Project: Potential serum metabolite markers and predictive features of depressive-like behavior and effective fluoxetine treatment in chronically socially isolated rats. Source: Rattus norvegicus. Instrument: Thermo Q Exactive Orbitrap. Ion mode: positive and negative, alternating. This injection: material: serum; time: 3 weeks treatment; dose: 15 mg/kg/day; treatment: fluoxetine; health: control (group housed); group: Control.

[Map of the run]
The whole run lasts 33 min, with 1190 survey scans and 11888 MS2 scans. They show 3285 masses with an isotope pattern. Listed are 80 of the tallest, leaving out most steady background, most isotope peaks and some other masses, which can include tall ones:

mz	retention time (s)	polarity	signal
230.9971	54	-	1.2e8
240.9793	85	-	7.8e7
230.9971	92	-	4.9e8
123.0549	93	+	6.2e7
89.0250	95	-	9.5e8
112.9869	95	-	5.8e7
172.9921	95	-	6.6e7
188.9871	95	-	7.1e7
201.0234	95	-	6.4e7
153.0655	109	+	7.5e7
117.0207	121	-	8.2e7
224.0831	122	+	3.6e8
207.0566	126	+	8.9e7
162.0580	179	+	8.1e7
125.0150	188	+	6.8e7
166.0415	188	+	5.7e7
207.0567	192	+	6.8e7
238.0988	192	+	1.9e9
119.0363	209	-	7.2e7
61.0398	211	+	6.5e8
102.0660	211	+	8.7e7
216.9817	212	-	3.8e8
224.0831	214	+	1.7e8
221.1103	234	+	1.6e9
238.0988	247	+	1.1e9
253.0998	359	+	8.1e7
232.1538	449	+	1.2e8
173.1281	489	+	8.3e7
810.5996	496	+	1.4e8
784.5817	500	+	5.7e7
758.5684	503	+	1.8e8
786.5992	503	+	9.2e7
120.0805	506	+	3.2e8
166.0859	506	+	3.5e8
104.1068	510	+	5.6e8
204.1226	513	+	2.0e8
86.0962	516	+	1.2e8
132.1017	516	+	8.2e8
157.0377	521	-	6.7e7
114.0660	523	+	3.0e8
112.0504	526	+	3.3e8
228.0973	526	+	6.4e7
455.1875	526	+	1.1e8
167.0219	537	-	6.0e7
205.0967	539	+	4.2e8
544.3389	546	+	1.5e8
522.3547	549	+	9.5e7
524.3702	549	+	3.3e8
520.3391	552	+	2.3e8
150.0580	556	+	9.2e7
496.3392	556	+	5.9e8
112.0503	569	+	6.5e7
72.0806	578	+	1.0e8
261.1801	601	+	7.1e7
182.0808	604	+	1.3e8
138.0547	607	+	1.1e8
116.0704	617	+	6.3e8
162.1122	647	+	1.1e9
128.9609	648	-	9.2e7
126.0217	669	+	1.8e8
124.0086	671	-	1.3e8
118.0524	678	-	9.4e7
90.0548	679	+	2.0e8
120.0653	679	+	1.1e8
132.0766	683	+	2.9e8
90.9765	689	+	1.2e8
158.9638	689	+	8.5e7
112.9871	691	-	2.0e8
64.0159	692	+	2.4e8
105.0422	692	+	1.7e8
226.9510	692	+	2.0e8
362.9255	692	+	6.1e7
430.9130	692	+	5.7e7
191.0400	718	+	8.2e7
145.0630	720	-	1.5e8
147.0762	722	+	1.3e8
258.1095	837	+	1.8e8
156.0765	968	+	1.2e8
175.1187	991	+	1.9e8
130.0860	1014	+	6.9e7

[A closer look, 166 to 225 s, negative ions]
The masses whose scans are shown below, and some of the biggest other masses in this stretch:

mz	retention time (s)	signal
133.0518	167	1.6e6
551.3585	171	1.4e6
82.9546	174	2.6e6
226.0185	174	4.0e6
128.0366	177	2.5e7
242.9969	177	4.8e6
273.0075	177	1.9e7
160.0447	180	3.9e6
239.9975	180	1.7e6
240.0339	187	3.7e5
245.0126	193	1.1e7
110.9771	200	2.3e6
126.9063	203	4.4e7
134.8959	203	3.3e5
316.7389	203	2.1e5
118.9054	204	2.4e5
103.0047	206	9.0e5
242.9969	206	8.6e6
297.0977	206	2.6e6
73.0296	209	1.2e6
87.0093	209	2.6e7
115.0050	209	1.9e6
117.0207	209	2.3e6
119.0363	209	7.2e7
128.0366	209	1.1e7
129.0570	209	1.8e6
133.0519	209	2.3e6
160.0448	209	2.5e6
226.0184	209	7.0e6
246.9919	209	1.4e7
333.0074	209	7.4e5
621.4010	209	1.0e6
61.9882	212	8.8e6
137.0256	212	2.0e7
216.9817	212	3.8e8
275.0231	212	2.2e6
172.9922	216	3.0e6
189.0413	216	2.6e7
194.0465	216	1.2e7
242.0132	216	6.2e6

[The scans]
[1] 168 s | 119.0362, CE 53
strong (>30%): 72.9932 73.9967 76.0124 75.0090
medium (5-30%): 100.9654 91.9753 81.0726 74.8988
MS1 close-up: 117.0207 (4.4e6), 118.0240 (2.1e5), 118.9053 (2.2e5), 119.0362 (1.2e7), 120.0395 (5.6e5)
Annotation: No confident formula. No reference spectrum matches.

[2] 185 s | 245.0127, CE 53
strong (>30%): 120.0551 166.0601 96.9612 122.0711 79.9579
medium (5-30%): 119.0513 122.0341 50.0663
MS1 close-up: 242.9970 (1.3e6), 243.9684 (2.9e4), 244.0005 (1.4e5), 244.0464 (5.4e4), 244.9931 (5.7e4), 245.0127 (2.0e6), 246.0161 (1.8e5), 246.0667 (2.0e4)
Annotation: Tentative composition C9H9O6S-. Some main peaks are unassigned, so the spectrum may be mixed.

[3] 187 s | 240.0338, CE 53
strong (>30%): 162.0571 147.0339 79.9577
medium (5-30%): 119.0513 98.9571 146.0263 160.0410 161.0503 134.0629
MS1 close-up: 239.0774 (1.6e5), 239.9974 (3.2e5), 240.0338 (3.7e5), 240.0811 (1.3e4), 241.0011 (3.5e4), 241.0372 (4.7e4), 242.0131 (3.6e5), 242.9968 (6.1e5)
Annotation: C10H10NO4S-; most likely C10H11NO4S as [M-H]-. No structure assigned. Estimated probability 0.71.
Peak formulas, by exact mass: 162.0571 = C9H8NO2- (CH2O2S lost); 160.0410 = C9H6NO2- (CH4O2S lost); 147.0339 = C8H5NO2-•; 119.0513 = C8H7O-

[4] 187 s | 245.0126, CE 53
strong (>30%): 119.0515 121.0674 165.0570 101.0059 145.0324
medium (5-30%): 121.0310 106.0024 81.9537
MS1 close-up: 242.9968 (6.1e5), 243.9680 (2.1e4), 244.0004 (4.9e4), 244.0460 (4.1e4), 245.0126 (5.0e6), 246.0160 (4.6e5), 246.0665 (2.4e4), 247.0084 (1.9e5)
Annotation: Tentative composition C9H9O6S-. A better scan would help confirm this. Estimated probability 0.71.
Peak formulas, by exact mass: 165.0570 = C9H9O3- (SO3 lost); 145.0324 = C6H9O2S- (C3O4 lost); 119.0515 = C8H7O-
Structure candidates for C9H10O6S [M-H]-, most likely first: 3-(3-Hydroxyphenyl)propionic acid sulfate, O=C(O)CCc1cccc(OS(=O)(=O)O)c1 (28%); none of these (72%)

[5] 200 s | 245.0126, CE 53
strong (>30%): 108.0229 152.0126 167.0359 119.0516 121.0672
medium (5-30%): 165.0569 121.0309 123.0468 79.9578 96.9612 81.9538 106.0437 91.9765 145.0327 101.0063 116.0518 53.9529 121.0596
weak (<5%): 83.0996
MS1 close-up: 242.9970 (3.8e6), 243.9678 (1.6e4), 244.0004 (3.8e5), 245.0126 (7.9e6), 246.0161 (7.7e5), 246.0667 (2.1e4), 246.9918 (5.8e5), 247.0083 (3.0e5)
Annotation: C9H9O6S-; most likely C9H10O6S as [M-H]-. No structure assigned. Estimated probability 0.86.
Peak formulas, by exact mass: 167.0359 = C8H7O4- (CH2O2S lost); 165.0569 = C9H9O3- (SO3 lost); 152.0126 = C7H4O4-•; 145.0327 = C6H9O2S- (C3O4 lost); 121.0672 = C8H9O-; 108.0229 = C6H4O2-•; 101.0063 = C4H5OS-; 96.9612 = HO4S-
Structure candidates for C9H10O6S [M-H]-, most likely first: 2-[4-(sulfooxy)phenyl]propanoic acid, CC(C(=O)O)c1ccc(OS(=O)(=O)O)cc1 (23%); 3-(3-Hydroxyphenyl)propionic acid sulfate, O=C(O)CCc1cccc(OS(=O)(=O)O)c1 (8%); none of these (69%)

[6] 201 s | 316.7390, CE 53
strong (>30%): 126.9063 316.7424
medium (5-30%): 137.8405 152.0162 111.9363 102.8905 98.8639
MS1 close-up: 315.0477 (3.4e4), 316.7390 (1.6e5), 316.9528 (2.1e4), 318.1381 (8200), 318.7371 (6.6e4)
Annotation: Reads as inorganic or metal-containing ion. Estimated probability 0.65.

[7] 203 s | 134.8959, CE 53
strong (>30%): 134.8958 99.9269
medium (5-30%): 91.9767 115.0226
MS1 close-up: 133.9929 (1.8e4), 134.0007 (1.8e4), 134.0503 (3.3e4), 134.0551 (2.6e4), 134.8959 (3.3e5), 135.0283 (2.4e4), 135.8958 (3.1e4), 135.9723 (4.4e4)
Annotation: Reads as inorganic or metal-containing ion. Estimated probability 0.80.

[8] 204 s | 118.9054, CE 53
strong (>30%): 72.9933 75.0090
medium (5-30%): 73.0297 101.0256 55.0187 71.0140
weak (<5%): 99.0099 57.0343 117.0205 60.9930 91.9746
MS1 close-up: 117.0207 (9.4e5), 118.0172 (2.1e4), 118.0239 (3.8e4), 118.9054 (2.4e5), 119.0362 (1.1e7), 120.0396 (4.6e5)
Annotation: No confident formula. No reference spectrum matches. The spectrum may be mixed.

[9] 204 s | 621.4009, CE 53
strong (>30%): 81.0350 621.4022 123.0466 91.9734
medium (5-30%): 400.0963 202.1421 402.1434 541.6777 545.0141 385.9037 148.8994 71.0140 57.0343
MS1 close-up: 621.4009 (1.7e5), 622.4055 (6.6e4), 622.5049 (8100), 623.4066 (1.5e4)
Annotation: No confident formula. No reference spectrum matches.

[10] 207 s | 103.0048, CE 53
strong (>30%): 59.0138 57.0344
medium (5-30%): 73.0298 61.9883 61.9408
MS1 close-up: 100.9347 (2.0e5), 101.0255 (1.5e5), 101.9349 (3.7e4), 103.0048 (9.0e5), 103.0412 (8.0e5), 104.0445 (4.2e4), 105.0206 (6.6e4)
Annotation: No confident formula. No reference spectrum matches.

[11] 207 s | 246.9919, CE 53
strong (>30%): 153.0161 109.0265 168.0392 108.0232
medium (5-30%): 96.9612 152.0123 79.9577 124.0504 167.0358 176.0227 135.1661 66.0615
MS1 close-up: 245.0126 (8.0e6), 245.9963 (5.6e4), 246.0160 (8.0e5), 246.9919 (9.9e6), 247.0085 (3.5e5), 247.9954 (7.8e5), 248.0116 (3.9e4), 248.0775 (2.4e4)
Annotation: C8H7O7S-; most likely C8H8O7S as [M-H]-. No structure assigned. Some main peaks are unassigned, so the spectrum may be mixed.

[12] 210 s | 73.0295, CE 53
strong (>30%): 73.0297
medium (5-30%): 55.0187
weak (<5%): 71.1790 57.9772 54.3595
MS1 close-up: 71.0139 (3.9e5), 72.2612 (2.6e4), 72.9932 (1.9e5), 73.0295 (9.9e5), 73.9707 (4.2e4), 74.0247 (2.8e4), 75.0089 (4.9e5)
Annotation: C3H5O2-; most likely C3H6O2 as [M-H]-. No structure assigned. A better scan would help confirm this. Estimated probability 0.71.
Peak formulas, by exact mass: 73.0297 = C3H5O2- (precursor); 55.0187 = C3H3O- (H2O lost)
Structure candidates for C3H6O2 [M-H]-, most likely first: propionate, CCC(=O)O (33%); Hydroxyacetone, CC(=O)CO (9%); Lactaldehyde, CC(O)C=O (6%); none of these (52%)

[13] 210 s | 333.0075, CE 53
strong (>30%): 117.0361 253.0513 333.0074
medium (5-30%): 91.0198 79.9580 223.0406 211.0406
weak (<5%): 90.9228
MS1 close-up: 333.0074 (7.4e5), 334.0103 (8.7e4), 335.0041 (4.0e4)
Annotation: C15H9O7S-; most likely C15H10O7S as [M-H]-. No structure assigned. Estimated probability 0.99.
Peak formulas, by exact mass: 333.0074 = C15H9O7S- (precursor); 253.0513 = C15H9O4- (SO3 lost); 211.0406 = C13H7O3-
Structure candidates for C15H10O7S [M-H]-, most likely first: Daidzein 4'-sulfate, O=c1c(-c2ccc(OS(=O)(=O)O)cc2)coc2cc(O)ccc12 (7%); O=c1cc(-c2cccc(OS(=O)(=O)O)c2)oc2cc(O)ccc12 (6%); O=c1cc(-c2ccc(O)cc2)oc2ccc(OS(=O)(=O)O)cc12 (in silico) (3%); O=c1cc(-c2ccc(O)cc2)oc2cc(OS(=O)(=O)O)ccc12 (in silico) (3%); none of these (81%)

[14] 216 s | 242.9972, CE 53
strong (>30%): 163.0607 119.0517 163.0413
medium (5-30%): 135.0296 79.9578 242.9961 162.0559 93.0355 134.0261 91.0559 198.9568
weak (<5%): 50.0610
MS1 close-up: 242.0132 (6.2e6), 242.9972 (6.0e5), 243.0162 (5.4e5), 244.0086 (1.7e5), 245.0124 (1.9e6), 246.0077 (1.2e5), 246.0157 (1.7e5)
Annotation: C9H7O6S-; most likely C9H8O6S as [M-H]-. No structure assigned.

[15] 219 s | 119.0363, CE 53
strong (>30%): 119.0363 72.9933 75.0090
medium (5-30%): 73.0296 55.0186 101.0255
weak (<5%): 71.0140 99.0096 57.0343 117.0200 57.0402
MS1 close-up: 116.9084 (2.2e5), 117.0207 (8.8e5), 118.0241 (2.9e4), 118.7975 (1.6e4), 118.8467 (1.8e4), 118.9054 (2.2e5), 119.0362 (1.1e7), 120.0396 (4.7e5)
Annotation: Precursor loses H2O to 101.0255. No confident formula. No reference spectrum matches.

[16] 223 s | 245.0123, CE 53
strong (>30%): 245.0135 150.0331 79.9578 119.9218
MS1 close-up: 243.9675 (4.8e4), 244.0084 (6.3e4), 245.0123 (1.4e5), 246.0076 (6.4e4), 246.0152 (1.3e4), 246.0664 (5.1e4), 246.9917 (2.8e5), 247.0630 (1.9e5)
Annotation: Tentative composition C9H9O6S-. Estimated probability 0.59.
Peak formulas, by exact mass: 245.0135 = C9H9O6S- (precursor); 150.0331 = C8H6O3-•
Structure candidates for C9H10O6S [M-H]-, most likely first: 5-acetyl-4-hydroxy-2-methoxybenzenesulfonic acid, COc1cc(O)c(C(C)=O)cc1S(=O)(=O)O (13%); none of these (87%)

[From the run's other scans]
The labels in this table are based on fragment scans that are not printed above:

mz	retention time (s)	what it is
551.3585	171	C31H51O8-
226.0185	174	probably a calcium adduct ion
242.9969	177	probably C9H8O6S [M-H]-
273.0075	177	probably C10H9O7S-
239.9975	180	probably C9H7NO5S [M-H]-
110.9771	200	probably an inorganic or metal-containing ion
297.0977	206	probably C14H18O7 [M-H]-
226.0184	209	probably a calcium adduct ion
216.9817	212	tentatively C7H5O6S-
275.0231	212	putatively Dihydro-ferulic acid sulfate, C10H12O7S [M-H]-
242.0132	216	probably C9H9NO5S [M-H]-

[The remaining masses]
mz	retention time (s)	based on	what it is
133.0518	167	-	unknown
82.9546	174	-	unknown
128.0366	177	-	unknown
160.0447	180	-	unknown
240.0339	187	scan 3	probably C10H11NO4S [M-H]-
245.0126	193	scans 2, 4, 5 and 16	probably C9H10O6S [M-H]-
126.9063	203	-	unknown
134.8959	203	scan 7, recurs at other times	probably an inorganic or metal-containing ion (perhaps background, or a peak's tail)
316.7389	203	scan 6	probably an inorganic or metal-containing ion
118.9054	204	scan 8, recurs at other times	unknown (perhaps background, or a peak's tail)
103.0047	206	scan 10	unknown
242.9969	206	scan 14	probably C9H8O6S [M-H]-
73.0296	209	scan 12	probably C3H6O2 [M-H]-
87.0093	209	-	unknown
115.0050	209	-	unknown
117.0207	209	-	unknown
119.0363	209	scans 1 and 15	unknown
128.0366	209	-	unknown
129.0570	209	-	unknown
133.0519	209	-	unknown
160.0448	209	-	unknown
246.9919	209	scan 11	probably C8H8O7S [M-H]- (the spectrum may be mixed)
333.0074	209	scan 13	probably C15H10O7S [M-H]-
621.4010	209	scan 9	unknown
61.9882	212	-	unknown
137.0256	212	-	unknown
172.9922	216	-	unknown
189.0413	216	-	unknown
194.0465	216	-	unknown